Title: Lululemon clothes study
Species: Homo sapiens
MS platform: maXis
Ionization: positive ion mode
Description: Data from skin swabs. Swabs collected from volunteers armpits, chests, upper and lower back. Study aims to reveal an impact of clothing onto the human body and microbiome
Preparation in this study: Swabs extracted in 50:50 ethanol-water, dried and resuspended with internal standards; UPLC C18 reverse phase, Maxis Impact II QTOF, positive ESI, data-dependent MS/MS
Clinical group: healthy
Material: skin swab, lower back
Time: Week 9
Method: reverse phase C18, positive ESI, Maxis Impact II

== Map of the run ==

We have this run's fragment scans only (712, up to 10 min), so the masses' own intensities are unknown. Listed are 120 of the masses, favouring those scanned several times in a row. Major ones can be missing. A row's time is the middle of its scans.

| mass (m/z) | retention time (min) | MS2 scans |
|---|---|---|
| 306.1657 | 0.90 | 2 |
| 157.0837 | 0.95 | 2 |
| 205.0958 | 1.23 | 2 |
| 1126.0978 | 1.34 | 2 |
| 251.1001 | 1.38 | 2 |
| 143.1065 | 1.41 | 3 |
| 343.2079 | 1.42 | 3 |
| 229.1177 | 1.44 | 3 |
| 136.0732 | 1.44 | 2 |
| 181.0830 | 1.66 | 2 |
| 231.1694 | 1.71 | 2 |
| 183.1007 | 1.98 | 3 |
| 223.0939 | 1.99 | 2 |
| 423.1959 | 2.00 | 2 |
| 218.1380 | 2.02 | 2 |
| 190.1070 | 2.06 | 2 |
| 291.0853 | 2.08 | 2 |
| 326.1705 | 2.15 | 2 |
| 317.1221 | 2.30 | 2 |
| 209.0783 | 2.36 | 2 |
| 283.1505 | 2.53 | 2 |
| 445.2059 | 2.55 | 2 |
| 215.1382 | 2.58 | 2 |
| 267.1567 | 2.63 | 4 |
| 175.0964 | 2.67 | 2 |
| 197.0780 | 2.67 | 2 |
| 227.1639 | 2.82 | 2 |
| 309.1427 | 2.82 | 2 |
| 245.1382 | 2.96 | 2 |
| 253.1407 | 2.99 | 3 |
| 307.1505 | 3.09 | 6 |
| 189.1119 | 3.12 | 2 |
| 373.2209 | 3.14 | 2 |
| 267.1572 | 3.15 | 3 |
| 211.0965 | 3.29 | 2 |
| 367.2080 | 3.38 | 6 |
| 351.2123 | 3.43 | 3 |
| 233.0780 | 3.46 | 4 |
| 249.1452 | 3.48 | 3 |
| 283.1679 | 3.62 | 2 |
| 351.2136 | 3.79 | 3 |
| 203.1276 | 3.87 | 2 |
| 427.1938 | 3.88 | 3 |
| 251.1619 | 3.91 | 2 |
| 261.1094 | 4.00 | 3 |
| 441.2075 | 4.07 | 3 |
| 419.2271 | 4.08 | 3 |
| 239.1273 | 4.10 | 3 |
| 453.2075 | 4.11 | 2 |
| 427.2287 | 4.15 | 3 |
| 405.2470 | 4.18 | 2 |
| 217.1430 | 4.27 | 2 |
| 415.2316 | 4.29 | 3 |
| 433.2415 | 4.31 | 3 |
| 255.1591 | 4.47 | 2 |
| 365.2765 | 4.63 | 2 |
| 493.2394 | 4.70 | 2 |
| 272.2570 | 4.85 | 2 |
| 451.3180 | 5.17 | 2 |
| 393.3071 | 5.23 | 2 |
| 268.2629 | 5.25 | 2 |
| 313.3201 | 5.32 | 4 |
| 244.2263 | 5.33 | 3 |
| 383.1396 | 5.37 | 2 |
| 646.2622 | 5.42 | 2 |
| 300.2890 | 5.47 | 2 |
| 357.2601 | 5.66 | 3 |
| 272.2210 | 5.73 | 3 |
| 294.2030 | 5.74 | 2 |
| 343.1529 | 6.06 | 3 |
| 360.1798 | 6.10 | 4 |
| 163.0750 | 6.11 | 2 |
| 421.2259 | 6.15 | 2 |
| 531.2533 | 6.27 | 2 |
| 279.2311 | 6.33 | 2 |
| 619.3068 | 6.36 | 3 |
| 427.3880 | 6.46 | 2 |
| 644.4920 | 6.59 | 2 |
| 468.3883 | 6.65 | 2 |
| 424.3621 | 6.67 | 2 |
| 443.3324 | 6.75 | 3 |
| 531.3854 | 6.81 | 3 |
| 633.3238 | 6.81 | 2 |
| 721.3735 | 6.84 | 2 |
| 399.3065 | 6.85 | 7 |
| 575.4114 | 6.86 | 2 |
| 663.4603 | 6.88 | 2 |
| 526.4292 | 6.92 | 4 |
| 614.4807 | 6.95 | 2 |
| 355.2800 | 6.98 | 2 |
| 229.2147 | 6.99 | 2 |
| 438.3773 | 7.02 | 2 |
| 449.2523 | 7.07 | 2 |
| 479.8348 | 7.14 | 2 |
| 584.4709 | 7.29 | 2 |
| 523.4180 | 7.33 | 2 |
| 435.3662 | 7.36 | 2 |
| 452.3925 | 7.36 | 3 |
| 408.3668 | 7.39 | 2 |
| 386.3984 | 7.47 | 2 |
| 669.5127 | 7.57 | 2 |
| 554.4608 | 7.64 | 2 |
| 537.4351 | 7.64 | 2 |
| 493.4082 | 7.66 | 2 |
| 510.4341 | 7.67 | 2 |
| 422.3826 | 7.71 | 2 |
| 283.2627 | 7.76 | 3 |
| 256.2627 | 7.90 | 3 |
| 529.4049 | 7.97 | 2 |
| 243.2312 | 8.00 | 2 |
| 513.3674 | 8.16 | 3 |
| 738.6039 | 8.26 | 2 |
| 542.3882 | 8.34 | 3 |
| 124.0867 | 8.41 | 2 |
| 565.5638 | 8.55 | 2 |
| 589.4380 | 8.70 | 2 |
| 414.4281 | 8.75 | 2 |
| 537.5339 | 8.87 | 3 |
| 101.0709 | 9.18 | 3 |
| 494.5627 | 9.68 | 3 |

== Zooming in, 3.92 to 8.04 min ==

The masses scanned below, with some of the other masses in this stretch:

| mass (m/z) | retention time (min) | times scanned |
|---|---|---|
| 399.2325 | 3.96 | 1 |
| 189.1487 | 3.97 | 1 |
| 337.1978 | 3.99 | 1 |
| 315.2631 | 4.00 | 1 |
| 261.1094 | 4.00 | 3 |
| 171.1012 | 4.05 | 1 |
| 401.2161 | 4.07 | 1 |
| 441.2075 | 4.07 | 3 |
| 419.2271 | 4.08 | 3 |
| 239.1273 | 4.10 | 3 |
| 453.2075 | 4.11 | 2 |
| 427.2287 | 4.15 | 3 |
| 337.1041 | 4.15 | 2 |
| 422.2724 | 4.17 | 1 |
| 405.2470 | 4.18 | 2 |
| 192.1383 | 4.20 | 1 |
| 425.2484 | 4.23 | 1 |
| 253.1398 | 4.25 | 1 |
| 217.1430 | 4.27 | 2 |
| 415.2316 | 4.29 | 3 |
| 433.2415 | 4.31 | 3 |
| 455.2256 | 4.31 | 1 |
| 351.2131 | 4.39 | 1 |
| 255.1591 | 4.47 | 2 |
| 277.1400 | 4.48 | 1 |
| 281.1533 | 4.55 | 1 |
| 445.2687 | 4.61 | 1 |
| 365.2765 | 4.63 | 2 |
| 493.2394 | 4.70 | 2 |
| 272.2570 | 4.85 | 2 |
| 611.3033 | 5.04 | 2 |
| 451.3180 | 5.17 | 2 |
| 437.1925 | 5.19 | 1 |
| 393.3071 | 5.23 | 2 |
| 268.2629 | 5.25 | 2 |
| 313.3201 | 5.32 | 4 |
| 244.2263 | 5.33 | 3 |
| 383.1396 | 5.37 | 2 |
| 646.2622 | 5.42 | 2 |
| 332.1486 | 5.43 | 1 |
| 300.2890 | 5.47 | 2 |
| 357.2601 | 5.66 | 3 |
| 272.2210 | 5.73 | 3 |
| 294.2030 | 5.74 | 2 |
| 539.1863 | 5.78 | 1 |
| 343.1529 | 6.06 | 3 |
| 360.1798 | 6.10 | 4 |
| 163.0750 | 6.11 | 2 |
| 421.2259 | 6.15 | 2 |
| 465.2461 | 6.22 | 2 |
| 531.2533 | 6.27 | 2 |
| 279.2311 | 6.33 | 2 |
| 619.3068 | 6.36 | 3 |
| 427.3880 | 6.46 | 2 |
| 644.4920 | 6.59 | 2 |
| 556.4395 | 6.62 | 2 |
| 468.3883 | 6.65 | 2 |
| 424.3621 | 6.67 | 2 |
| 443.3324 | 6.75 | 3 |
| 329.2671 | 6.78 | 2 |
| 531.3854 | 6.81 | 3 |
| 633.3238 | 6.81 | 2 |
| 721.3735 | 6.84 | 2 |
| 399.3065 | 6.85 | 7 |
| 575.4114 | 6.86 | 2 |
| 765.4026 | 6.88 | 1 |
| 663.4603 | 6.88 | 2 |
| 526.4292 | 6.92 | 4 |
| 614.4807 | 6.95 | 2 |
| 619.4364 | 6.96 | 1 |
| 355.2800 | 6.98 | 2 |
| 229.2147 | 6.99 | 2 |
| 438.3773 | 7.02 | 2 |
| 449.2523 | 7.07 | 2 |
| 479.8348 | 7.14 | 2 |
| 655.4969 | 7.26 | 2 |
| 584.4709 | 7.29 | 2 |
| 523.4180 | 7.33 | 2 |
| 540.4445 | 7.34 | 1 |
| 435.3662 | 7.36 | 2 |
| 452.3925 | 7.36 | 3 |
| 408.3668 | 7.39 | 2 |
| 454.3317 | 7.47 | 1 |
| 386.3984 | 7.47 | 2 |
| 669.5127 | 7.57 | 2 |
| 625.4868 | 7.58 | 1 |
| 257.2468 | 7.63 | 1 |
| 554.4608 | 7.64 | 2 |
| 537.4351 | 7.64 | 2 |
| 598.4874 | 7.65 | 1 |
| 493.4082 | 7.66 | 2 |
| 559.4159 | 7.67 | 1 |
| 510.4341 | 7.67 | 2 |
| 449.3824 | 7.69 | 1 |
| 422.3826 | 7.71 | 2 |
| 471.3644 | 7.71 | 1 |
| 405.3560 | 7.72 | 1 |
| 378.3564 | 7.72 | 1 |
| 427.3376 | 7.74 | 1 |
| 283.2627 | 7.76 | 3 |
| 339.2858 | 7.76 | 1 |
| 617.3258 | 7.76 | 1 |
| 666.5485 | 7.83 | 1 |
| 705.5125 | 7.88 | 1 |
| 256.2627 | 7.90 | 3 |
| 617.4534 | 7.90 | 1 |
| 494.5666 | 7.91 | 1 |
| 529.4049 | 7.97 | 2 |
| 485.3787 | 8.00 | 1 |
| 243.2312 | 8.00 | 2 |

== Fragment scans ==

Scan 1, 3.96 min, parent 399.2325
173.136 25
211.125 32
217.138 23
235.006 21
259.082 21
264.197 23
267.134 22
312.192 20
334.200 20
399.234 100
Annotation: Ion formula probably C19H36NaO7+. Another ion of the same compound would help confirm this. Some main peaks are unassigned, so the spectrum may be mixed.

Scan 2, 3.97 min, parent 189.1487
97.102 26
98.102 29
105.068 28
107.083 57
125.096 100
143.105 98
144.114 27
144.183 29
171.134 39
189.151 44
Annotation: Ion C10H21O3+, likely [M+H]+ of C10H20O3; structure open.
Possible structures for C10H20O3 [M+H]+ (probability):
0.21 r-ethyl-3-hydroxyoctanoate, CCCCCC(O)CC(=O)OCC
0.07 2-[5-(2-hydroxyethyl)-5-methyloxolan-2-yl]propan-2-ol, CC1(CCO)CCC(C(C)(C)O)O1
0.72 not listed
Fragment ions:
97.102: C7H13+ (loss of C3H8O3)
105.068: C8H9+
125.096: C8H13O+
143.105: C8H15O2+ (loss of C2H6O)
189.151: C10H21O3+ (precursor)

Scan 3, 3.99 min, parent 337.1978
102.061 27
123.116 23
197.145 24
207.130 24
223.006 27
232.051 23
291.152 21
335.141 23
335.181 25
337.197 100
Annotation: Ion formula probably C15H25N6O3+. This scan alone may not settle the call.

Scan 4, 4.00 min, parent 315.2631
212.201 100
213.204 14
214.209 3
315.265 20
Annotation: Tentatively 2-[3-(decanoylamino)propyl-dimethylazaniumyl]acetate, CCCCCCCCCC(=O)NCCC[N+](C)(C)CC(=O)[O-] (C17H34N2O3, [M+H]+).
Possible structures for C17H34N2O3 [M+H]+ (probability):
0.68 2-[3-(decanoylamino)propyl-dimethylazaniumyl]acetate, CCCCCCCCCC(=O)NCCC[N+](C)(C)CC(=O)[O-]
0.32 not listed
Fragment ions:
212.201: C13H26NO+
315.265: C17H35N2O3+ (precursor)

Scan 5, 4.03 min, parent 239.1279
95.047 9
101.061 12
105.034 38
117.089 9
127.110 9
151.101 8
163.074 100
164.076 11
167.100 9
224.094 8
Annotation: Ion C13H19O4+, likely [M+H]+ of C13H18O4; structure open. This scan alone may not settle the call.
Possible structures for C13H18O4 [M+H]+ (probability):
0.17 1-(2-hydroxypropoxy)propan-2-yl benzoate, CC(O)COCC(C)OC(=O)c1ccccc1
0.08 1-(1-hydroxypropan-2-yloxy)propan-2-yl benzoate, CC(CO)OCC(C)OC(=O)c1ccccc1
0.08 2-(2-hydroxypropoxy)propyl benzoate, CC(O)COC(C)COC(=O)c1ccccc1
0.05 3-(3-hydroxypropoxy)propyl benzoate, O=C(OCCCOCCCO)c1ccccc1
0.04 2-(1-hydroxypropan-2-yloxy)propyl benzoate, CC(CO)OC(C)COC(=O)c1ccccc1
0.58 not listed
Fragment ions:
95.047: C6H7O+
101.061: C5H9O2+
105.034: C7H5O+
117.089: C6H13O2+
163.074: C10H11O2+ (loss of C3H8O2)

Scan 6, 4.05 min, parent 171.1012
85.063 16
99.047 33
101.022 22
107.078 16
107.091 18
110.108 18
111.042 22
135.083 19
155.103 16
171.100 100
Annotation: The ion is C9H15O3+. This scan alone may not settle the call.

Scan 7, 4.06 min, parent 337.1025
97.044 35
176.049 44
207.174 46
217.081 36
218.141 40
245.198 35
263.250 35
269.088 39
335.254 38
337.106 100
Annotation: Ion formula probably C18H18NaO5+. Another ion of the same compound would help confirm this. Some main peaks are unassigned, so the spectrum may be mixed.

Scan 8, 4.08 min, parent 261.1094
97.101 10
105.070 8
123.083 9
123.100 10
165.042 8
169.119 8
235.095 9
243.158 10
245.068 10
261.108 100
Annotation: Ion formula probably C13H18NaO4+. Another ion of the same compound would help confirm this.

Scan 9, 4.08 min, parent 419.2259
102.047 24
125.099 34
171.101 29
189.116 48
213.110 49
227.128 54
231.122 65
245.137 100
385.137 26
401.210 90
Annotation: Ion formula probably C20H35O9+. This scan alone may not settle the call.

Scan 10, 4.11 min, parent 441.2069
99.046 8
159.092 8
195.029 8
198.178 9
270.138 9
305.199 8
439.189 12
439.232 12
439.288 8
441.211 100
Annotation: Ion formula probably C20H34NaO9+. Another ion of the same compound would help confirm this.

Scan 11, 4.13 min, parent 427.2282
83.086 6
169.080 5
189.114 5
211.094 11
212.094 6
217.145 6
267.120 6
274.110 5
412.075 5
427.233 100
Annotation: The ion is C20H36NaO8+. Another ion of the same compound would help confirm this.

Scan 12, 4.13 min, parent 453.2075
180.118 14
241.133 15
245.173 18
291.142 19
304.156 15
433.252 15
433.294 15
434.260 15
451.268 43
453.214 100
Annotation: Ion formula probably C21H34NaO9+. Another ion of the same compound would help confirm this. Some main peaks are unassigned, so the spectrum may be mixed.

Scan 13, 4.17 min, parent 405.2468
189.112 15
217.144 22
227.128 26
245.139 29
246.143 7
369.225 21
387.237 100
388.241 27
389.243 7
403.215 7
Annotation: Ion formula probably C20H37O8+.
Fragment ions:
189.112: C9H17O4+
217.144: C11H21O4+
227.128: C12H19O4+
245.139: C12H21O5+
369.225: C20H33O6+ (loss of 2 H2O)
387.237: C20H35O7+ (loss of H2O)

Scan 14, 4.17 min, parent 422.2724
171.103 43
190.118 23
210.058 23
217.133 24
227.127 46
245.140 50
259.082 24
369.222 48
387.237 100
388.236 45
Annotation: Ion formula probably C21H38F2NO5+. This scan alone may not settle the call.
Fragment ions:
171.103: C9H15O3+
245.140: C12H21O5+
369.222: C21H31F2O3+ (loss of 2 H2O + NH3)
387.237: C21H33F2O4+ (loss of H2O + NH3)

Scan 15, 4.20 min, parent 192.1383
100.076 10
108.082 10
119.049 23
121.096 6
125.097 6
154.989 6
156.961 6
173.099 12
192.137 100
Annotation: Tentatively DEET, CCN(CC)C(=O)c1cccc(C)c1 (C12H17NO, [M+H]+). Class: Benzene and substituted derivatives.
Possible structures for C12H17NO [M+H]+ (probability):
0.69 DEET, CCN(CC)C(=O)c1cccc(C)c1
0.08 N,N-diethyl-4-methylbenzamide, CCN(CC)C(=O)c1ccc(C)cc1
0.23 not listed
Fragment ions:
100.076: C5H10NO+ (loss of C7H8)
108.082: C7H10N+ (loss of C5H8O)
119.049: C8H7O+ (loss of C4H11N)
125.097: C8H13O+ (loss of C4H5N)
192.137: C12H18NO+ (precursor)

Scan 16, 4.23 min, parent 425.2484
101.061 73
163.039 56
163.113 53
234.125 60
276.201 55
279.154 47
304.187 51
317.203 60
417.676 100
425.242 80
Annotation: Low-mass fragments fit 101.061 C5H9O2+.

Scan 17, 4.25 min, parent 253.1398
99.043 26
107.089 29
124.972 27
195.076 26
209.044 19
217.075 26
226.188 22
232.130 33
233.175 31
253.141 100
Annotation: The ion is C12H22NaO4+. Another ion of the same compound would help confirm this. Some main peaks are unassigned, so the spectrum may be mixed.

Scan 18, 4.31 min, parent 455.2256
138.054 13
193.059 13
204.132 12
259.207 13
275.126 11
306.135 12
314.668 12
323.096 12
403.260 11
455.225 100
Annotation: Ion formula probably C21H36NaO9+. Another ion of the same compound would help confirm this.

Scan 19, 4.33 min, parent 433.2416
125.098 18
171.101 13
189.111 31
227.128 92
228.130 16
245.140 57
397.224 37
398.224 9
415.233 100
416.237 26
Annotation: Ion formula probably C21H37O9+.
Fragment ions:
125.098: C8H13O+
171.101: C9H15O3+
189.111: C9H17O4+
227.128: C12H19O4+
245.140: C12H21O5+
397.224: C21H33O7+ (loss of 2 H2O)
415.233: C21H35O8+ (loss of H2O)

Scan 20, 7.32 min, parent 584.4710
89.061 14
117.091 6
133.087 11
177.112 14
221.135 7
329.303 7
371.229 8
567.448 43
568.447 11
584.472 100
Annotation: The ion is C30H66NO9+. Class: Organooxygen compounds.
Fragment ions:
89.061: C4H9O2+
117.091: C6H13O2+
133.087: C6H13O3+
177.112: C8H17O4+
371.229: C16H35O9+
567.448: C30H63O9+ (loss of NH3)
568.447: C29H62NO9+ (loss of CH4)
584.472: C30H66NO9+ (precursor)

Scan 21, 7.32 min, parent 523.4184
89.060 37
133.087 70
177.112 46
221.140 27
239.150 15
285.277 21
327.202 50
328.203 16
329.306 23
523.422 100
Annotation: Ion C28H59O8+, likely [M+H]+ of C28H58O8; structure open.
Possible structures for C28H58O8 [M+H]+ (probability):
0.45 CCCCCCCCCCCCCCOCCOCCOCCOCCOCCOCCOCCO
0.55 not listed
Fragment ions:
239.150: C10H23O6+
285.277: C18H37O2+
327.202: C14H31O8+
329.306: C20H41O3+
523.422: C28H59O8+ (precursor)

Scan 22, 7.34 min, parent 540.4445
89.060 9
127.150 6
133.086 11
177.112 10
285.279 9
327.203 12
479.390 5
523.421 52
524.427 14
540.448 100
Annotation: Elutes with scan 21, and the two masses fit one molecule, C28H58O8, as [M+H]+ there and [M+NH4]+ here. Tentatively CCCCCCCCCCCCCCOCCOCCOCCOCCOCCOCCOCCO or a related isomer (C28H58O8, [M+NH4]+). This scan alone may not settle the call.
Fragment ions:
285.279: C18H37O2+
327.203: C14H31O8+
479.390: C26H55O7+ (loss of C2H7NO)
523.421: C28H59O8+ (loss of NH3)
540.448: C28H62NO8+ (precursor)

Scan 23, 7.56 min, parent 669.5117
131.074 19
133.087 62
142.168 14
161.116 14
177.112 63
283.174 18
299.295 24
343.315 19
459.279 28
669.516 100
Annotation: Ion formula probably C35H73O11+. This scan alone may not settle the call.

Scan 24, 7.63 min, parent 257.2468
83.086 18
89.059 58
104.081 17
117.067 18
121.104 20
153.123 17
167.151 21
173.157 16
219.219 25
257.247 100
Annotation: Ion C16H33O2+, likely [M+H]+ of C16H32O2; structure open. Some main peaks are unassigned, so the spectrum may be mixed.

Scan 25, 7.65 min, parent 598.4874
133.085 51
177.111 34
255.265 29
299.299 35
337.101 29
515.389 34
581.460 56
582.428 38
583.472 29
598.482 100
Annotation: Ion formula probably C31H68NO9+. This scan alone may not settle the call. Some main peaks are unassigned, so the spectrum may be mixed.

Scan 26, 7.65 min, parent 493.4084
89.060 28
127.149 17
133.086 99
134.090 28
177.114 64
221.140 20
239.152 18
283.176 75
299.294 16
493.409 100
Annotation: Ion C27H57O7+, likely [M+H]+ of C27H56O7; structure open.
Possible structures for C27H56O7 [M+H]+ (probability):
0.45 CCCCCCCCCCCCCCCOCCOCCOCCOCCOCCOCCO
0.04 CC(C)CCCC(C)CCCC(C)CCOCCOCCOCCOCCOCCOCCO
0.51 not listed
Fragment ions:
127.149: C9H19+
239.152: C10H23O6+
283.176: C12H27O7+
299.294: C19H39O2+
493.409: C27H57O7+ (precursor)

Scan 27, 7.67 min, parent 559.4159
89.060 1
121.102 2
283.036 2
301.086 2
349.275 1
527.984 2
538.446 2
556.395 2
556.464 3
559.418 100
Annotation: The ion is C29H60NaO8+. Another ion of the same compound would help confirm this.

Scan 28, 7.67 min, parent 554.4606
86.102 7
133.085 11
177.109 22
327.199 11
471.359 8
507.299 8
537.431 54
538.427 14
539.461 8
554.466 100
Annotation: The ion is C29H64NO8+. Another ion of the same compound would help confirm this.

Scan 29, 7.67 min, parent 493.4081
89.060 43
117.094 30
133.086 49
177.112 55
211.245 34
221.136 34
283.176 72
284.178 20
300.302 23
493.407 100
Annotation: Ion formula probably C27H57O7+.

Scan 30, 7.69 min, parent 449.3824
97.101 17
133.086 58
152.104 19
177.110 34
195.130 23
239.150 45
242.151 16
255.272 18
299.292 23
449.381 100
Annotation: Ion C25H53O6+, likely [M+H]+ of C25H52O6; structure open. This scan alone may not settle the call.
Possible structures for C25H52O6 [M+H]+ (probability):
0.31 CCCCCCCCCCCCCCCOCCOCCOCCOCCOCCO
0.06 CCCCCCCCOCCOCCOCCOCCOCCOCCCCCCC
0.04 CCCCCCCCCCOCCOCCOCCOCCOCCOCCCCC
0.59 not listed
Fragment ions:
97.101: C7H13+
239.150: C10H23O6+
299.292: C19H39O2+
449.381: C25H53O6+ (precursor)

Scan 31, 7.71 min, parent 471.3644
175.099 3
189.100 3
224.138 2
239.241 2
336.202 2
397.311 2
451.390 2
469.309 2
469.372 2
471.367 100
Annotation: Comes out with scan 30, and the two masses fit one molecule, C25H52O6, as [M+H]+ there and [M+Na]+ here. The ion is then C25H52NaO6+.

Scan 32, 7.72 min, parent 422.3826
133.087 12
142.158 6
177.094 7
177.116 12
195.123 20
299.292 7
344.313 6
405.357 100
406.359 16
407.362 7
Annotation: Tentatively 2-[2-[2-(2-pentadecoxyethoxy)ethoxy]ethoxy]ethanol, CCCCCCCCCCCCCCCOCCOCCOCCOCCO or a related isomer (C23H48O5, [M+NH4]+). Class: Organooxygen compounds.
Fragment ions:
195.123: C8H19O5+
344.313: C20H42NO3+
405.357: C23H49O5+ (loss of NH3)

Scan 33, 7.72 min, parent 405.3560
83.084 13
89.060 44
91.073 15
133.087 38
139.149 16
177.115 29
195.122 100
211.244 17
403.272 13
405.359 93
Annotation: Appears at about the same time as scan 32, and together they fit one molecule, C23H48O5, as [M+NH4]+ there and [M+H]+ here. That would make the ion C23H49O5+.
Possible structures for C23H48O5 [M+H]+ (probability):
0.28 2-[2-[2-(2-pentadecoxyethoxy)ethoxy]ethoxy]ethanol, CCCCCCCCCCCCCCCOCCOCCOCCOCCO
0.05 1-[2-[2-[2-(2-pentoxyethoxy)ethoxy]ethoxy]ethoxy]decane, CCCCCCCCCCOCCOCCOCCOCCOCCCCC
0.03 1-[2-[2-[2-(2-heptoxyethoxy)ethoxy]ethoxy]ethoxy]octane, CCCCCCCCOCCOCCOCCOCCOCCCCCCC
0.64 not listed
Fragment ions:
83.084: C6H11+
139.149: C10H19+
195.122: C8H19O5+
211.244: C15H31+
405.359: C23H49O5+ (precursor)

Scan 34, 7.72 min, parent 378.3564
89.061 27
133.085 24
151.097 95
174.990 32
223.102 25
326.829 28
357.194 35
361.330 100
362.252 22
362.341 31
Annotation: The ion is C21H48NO4+. This scan alone may not settle the call.

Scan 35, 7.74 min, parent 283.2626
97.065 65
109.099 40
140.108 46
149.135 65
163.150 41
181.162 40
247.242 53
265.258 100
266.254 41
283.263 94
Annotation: Ion formula probably C18H35O2+. Some main peaks are unassigned, so the spectrum may be mixed.

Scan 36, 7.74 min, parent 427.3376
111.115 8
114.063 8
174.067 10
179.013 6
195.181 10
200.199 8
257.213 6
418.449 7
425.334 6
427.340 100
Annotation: Elutes with scan 32, and the two masses fit one molecule, C23H48O5, as [M+NH4]+ there and [M+Na]+ here. That would make the ion C23H48NaO5+.

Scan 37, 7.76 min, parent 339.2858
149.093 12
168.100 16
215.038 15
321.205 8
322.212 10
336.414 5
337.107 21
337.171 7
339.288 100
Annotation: The ion is C19H40NaO3+. Another ion of the same compound would help confirm this.

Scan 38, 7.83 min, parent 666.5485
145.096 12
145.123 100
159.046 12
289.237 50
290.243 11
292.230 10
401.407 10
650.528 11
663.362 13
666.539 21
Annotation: Ion formula probably C36H76NO9+. Another ion of the same compound would help confirm this.
Fragment ions:
145.123: C8H17O2+
289.237: C16H33O4+
292.230: C18H30NO2+
650.528: C35H72NO9+ (loss of CH4)

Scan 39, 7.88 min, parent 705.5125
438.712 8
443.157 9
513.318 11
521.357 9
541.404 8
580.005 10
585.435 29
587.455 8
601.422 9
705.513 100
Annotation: Ion formula probably C36H74NaO11+. Another ion of the same compound would help confirm this.

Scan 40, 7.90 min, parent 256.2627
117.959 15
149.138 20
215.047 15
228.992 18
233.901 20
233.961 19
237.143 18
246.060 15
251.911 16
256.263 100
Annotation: Ion formula probably C16H34NO+. This scan alone may not settle the call. Some main peaks are unassigned, so the spectrum may be mixed.

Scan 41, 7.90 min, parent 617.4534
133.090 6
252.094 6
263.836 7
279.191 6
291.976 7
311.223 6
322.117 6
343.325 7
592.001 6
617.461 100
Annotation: Ion formula probably C32H66NaO9+. Another ion of the same compound would help confirm this.

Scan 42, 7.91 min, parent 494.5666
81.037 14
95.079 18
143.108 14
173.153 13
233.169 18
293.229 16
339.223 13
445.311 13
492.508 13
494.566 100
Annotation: Ion formula probably C34H72N+. This scan alone may not settle the call. Some main peaks are unassigned, so the spectrum may be mixed.

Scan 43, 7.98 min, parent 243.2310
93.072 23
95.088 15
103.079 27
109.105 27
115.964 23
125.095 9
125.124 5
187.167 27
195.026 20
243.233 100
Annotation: Ion formula probably C15H31O2+.

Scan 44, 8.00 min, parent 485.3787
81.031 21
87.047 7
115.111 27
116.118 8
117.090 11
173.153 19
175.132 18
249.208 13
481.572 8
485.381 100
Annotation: Low-mass fragments fit 116.118 C5H14N3+.

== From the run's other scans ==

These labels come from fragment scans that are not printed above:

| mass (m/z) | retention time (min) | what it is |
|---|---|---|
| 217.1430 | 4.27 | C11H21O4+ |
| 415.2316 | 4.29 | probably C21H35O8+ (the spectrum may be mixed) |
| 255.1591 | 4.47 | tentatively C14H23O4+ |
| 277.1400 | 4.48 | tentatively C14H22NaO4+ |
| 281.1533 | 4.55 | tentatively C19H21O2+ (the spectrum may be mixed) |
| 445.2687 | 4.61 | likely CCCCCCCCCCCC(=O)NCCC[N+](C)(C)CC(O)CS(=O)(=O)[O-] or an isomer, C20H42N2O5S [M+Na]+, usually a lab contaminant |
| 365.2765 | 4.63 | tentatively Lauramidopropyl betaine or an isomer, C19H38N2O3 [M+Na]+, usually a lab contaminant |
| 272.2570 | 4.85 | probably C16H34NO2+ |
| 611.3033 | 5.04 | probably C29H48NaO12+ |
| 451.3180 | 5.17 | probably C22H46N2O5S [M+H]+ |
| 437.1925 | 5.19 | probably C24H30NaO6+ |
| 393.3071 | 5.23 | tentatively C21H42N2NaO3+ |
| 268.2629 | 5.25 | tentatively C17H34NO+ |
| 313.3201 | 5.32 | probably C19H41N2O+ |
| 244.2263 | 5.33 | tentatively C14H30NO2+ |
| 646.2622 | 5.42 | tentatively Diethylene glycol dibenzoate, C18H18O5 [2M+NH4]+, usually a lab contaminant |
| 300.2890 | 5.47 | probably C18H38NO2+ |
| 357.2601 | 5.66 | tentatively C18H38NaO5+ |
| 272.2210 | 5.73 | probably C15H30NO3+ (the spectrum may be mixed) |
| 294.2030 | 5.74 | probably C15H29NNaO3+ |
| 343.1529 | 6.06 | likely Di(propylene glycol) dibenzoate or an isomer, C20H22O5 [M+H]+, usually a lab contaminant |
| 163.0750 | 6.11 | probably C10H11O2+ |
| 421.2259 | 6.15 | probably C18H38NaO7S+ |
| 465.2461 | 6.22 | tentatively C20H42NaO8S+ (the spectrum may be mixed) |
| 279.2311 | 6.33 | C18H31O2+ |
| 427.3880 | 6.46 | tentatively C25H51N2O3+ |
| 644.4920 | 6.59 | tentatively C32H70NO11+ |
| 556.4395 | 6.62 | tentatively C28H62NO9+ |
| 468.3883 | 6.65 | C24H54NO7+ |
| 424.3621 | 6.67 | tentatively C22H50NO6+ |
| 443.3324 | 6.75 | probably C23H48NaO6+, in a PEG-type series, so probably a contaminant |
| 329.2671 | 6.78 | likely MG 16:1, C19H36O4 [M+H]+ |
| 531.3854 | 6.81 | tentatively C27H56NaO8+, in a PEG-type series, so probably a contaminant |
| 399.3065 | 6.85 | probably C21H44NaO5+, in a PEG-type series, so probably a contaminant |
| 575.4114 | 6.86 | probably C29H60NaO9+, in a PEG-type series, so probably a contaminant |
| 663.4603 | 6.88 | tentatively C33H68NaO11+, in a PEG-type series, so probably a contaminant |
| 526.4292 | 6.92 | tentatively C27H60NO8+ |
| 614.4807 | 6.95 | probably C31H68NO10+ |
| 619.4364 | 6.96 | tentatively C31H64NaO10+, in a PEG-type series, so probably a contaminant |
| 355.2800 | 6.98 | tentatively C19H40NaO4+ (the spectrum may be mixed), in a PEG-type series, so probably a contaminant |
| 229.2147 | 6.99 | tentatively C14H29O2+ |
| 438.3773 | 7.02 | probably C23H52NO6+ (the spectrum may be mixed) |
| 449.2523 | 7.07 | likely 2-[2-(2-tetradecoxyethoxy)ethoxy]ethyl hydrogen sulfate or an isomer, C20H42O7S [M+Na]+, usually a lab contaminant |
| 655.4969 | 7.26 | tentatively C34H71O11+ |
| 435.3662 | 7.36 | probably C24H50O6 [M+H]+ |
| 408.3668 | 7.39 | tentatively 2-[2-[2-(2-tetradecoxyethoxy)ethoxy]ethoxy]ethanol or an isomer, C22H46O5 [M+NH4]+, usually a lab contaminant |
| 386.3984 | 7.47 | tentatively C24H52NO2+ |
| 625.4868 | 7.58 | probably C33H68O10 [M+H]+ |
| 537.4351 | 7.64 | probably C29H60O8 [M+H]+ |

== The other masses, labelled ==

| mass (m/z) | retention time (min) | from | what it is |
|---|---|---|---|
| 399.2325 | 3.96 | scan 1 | tentatively C19H36NaO7+ (the spectrum may be mixed) |
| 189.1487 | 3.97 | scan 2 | probably C10H20O3 [M+H]+ |
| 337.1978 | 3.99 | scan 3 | tentatively C15H25N6O3+ |
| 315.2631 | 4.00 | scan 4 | tentatively 2-[3-(decanoylamino)propyl-dimethylazaniumyl]acetate, C17H34N2O3 [M+H]+, usually a lab contaminant |
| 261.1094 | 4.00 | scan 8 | tentatively C13H18NaO4+ |
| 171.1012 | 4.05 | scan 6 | probably C9H15O3+ |
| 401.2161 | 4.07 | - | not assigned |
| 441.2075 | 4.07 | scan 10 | tentatively C20H34NaO9+ |
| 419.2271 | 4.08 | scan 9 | tentatively C20H35O9+ |
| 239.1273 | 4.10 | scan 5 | probably C13H18O4 [M+H]+ |
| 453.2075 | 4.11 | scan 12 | tentatively C21H34NaO9+ (the spectrum may be mixed) |
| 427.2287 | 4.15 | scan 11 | probably C20H36NaO8+ |
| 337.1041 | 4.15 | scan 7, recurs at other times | tentatively C18H18NaO5+ (the spectrum may be mixed) (perhaps background, or a peak's tail) |
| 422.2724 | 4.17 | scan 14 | tentatively C21H38F2NO5+ |
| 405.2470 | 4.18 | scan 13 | tentatively C20H37O8+ |
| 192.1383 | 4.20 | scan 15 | tentatively DEET, C12H17NO [M+H]+ |
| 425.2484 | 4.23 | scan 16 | not assigned |
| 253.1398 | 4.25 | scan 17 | probably C12H22NaO4+ (the spectrum may be mixed) |
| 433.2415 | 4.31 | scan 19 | tentatively C21H37O9+ |
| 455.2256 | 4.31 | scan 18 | tentatively C21H36NaO9+ |
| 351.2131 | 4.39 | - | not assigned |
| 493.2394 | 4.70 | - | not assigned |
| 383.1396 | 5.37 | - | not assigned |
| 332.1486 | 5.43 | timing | probably [M+NH4]+ of the molecule that gives 646.2622 (tentatively Diethylene glycol dibenzoate), usually a lab contaminant |
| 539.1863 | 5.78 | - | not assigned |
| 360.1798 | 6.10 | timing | probably [M+NH4]+ of the molecule that gives 343.1529 (likely Di(propylene glycol) dibenzoate or an isomer), usually a lab contaminant |
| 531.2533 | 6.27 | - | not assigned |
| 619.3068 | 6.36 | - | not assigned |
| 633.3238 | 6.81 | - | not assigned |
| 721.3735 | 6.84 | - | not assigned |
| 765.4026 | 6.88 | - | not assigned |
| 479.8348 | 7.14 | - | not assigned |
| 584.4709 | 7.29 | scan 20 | C30H66NO9+, in a PEG-type series, so probably a contaminant |
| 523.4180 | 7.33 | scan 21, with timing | probably [M+H]+ of the molecule that gives 540.4445 (tentatively CCCCCCCCCCCCCCOCCOCCOCCOCCOCCOCCOCCO or an isomer), usually a lab contaminant |
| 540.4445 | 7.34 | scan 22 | tentatively CCCCCCCCCCCCCCOCCOCCOCCOCCOCCOCCOCCO or an isomer, C28H58O8 [M+NH4]+, usually a lab contaminant |
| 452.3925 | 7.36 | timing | probably [M+NH4]+ of the molecule that gives 435.3662 (C24H50O6) |
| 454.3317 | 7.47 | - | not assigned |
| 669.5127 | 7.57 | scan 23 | tentatively C35H73O11+ |
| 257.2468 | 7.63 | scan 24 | probably C16H32O2 [M+H]+ (the spectrum may be mixed) |
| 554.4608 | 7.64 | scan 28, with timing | probably [M+NH4]+ of the molecule that gives 537.4351 (C29H60O8) |
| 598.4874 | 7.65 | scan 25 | tentatively C31H68NO9+ (the spectrum may be mixed) |
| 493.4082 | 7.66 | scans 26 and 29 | probably C27H56O7 [M+H]+ |
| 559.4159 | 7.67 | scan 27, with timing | probably [M+Na]+ of the molecule that gives 537.4351 (C29H60O8) |
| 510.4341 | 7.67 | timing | probably [M+NH4]+ of the molecule that gives 493.4082 (C27H56O7) |
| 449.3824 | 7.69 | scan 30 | probably C25H52O6 [M+H]+ |
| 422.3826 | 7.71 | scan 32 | tentatively 2-[2-[2-(2-pentadecoxyethoxy)ethoxy]ethoxy]ethanol or an isomer, C23H48O5 [M+NH4]+, usually a lab contaminant |
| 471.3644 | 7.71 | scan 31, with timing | probably [M+Na]+ of the molecule that gives 449.3824 (C25H52O6) |
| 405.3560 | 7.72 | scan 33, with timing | probably [M+H]+ of the molecule that gives 422.3826 (C23H48O5), usually a lab contaminant |
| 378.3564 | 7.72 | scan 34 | probably C21H48NO4+ |
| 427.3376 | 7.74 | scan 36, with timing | probably [M+Na]+ of the molecule that gives 422.3826 (C23H48O5), usually a lab contaminant |
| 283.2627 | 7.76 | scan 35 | tentatively C18H35O2+ (the spectrum may be mixed) |
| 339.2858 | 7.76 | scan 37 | probably C19H40NaO3+ |
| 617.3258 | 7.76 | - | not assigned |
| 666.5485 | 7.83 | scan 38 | tentatively C36H76NO9+ |
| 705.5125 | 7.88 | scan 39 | tentatively C36H74NaO11+ |
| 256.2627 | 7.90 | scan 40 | tentatively C16H34NO+ (the spectrum may be mixed) |
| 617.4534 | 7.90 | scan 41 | tentatively C32H66NaO9+ |
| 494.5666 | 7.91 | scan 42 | tentatively C34H72N+ (the spectrum may be mixed) |
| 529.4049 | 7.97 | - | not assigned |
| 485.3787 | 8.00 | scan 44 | not assigned |
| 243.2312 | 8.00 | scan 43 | tentatively C15H31O2+ |

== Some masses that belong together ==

- At 5.42 min, 2 masses probably come from one molecule, tentatively Diethylene glycol dibenzoate (C18H18O5), usually a lab contaminant: 646.2622 [2M+NH4]+ and 332.1486 [M+NH4]+.
- At 6.06 min, 2 masses probably come from one molecule, likely Di(propylene glycol) dibenzoate or an isomer (C20H22O5), usually a lab contaminant: 343.1529 [M+H]+ and 360.1798 [M+NH4]+.
- At 7.34 min, 2 masses probably come from one molecule, tentatively CCCCCCCCCCCCCCOCCOCCOCCOCCOCCOCCOCCO or an isomer (C28H58O8), usually a lab contaminant: 540.4445 [M+NH4]+ and 523.4180 [M+H]+.
- At 7.36 min, 2 masses probably come from one molecule, C24H50O6: 435.3662 [M+H]+ and 452.3925 [M+NH4]+.
- At 7.64 min, 3 masses probably come from one molecule, C29H60O8: 537.4351 [M+H]+, 559.4159 [M+Na]+ and 554.4608 [M+NH4]+.
- At 7.66 min, 2 masses probably come from one molecule, C27H56O7: 493.4082 [M+H]+ and 510.4341 [M+NH4]+.
- At 7.69 min, 2 masses probably come from one molecule, C25H52O6: 449.3824 [M+H]+ and 471.3644 [M+Na]+.
- At 7.71 min, 3 masses probably come from one molecule, tentatively 2-[2-[2-(2-pentadecoxyethoxy)ethoxy]ethoxy]ethanol or an isomer (C23H48O5), usually a lab contaminant: 422.3826 [M+NH4]+, 405.3560 [M+H]+ and 427.3376 [M+Na]+.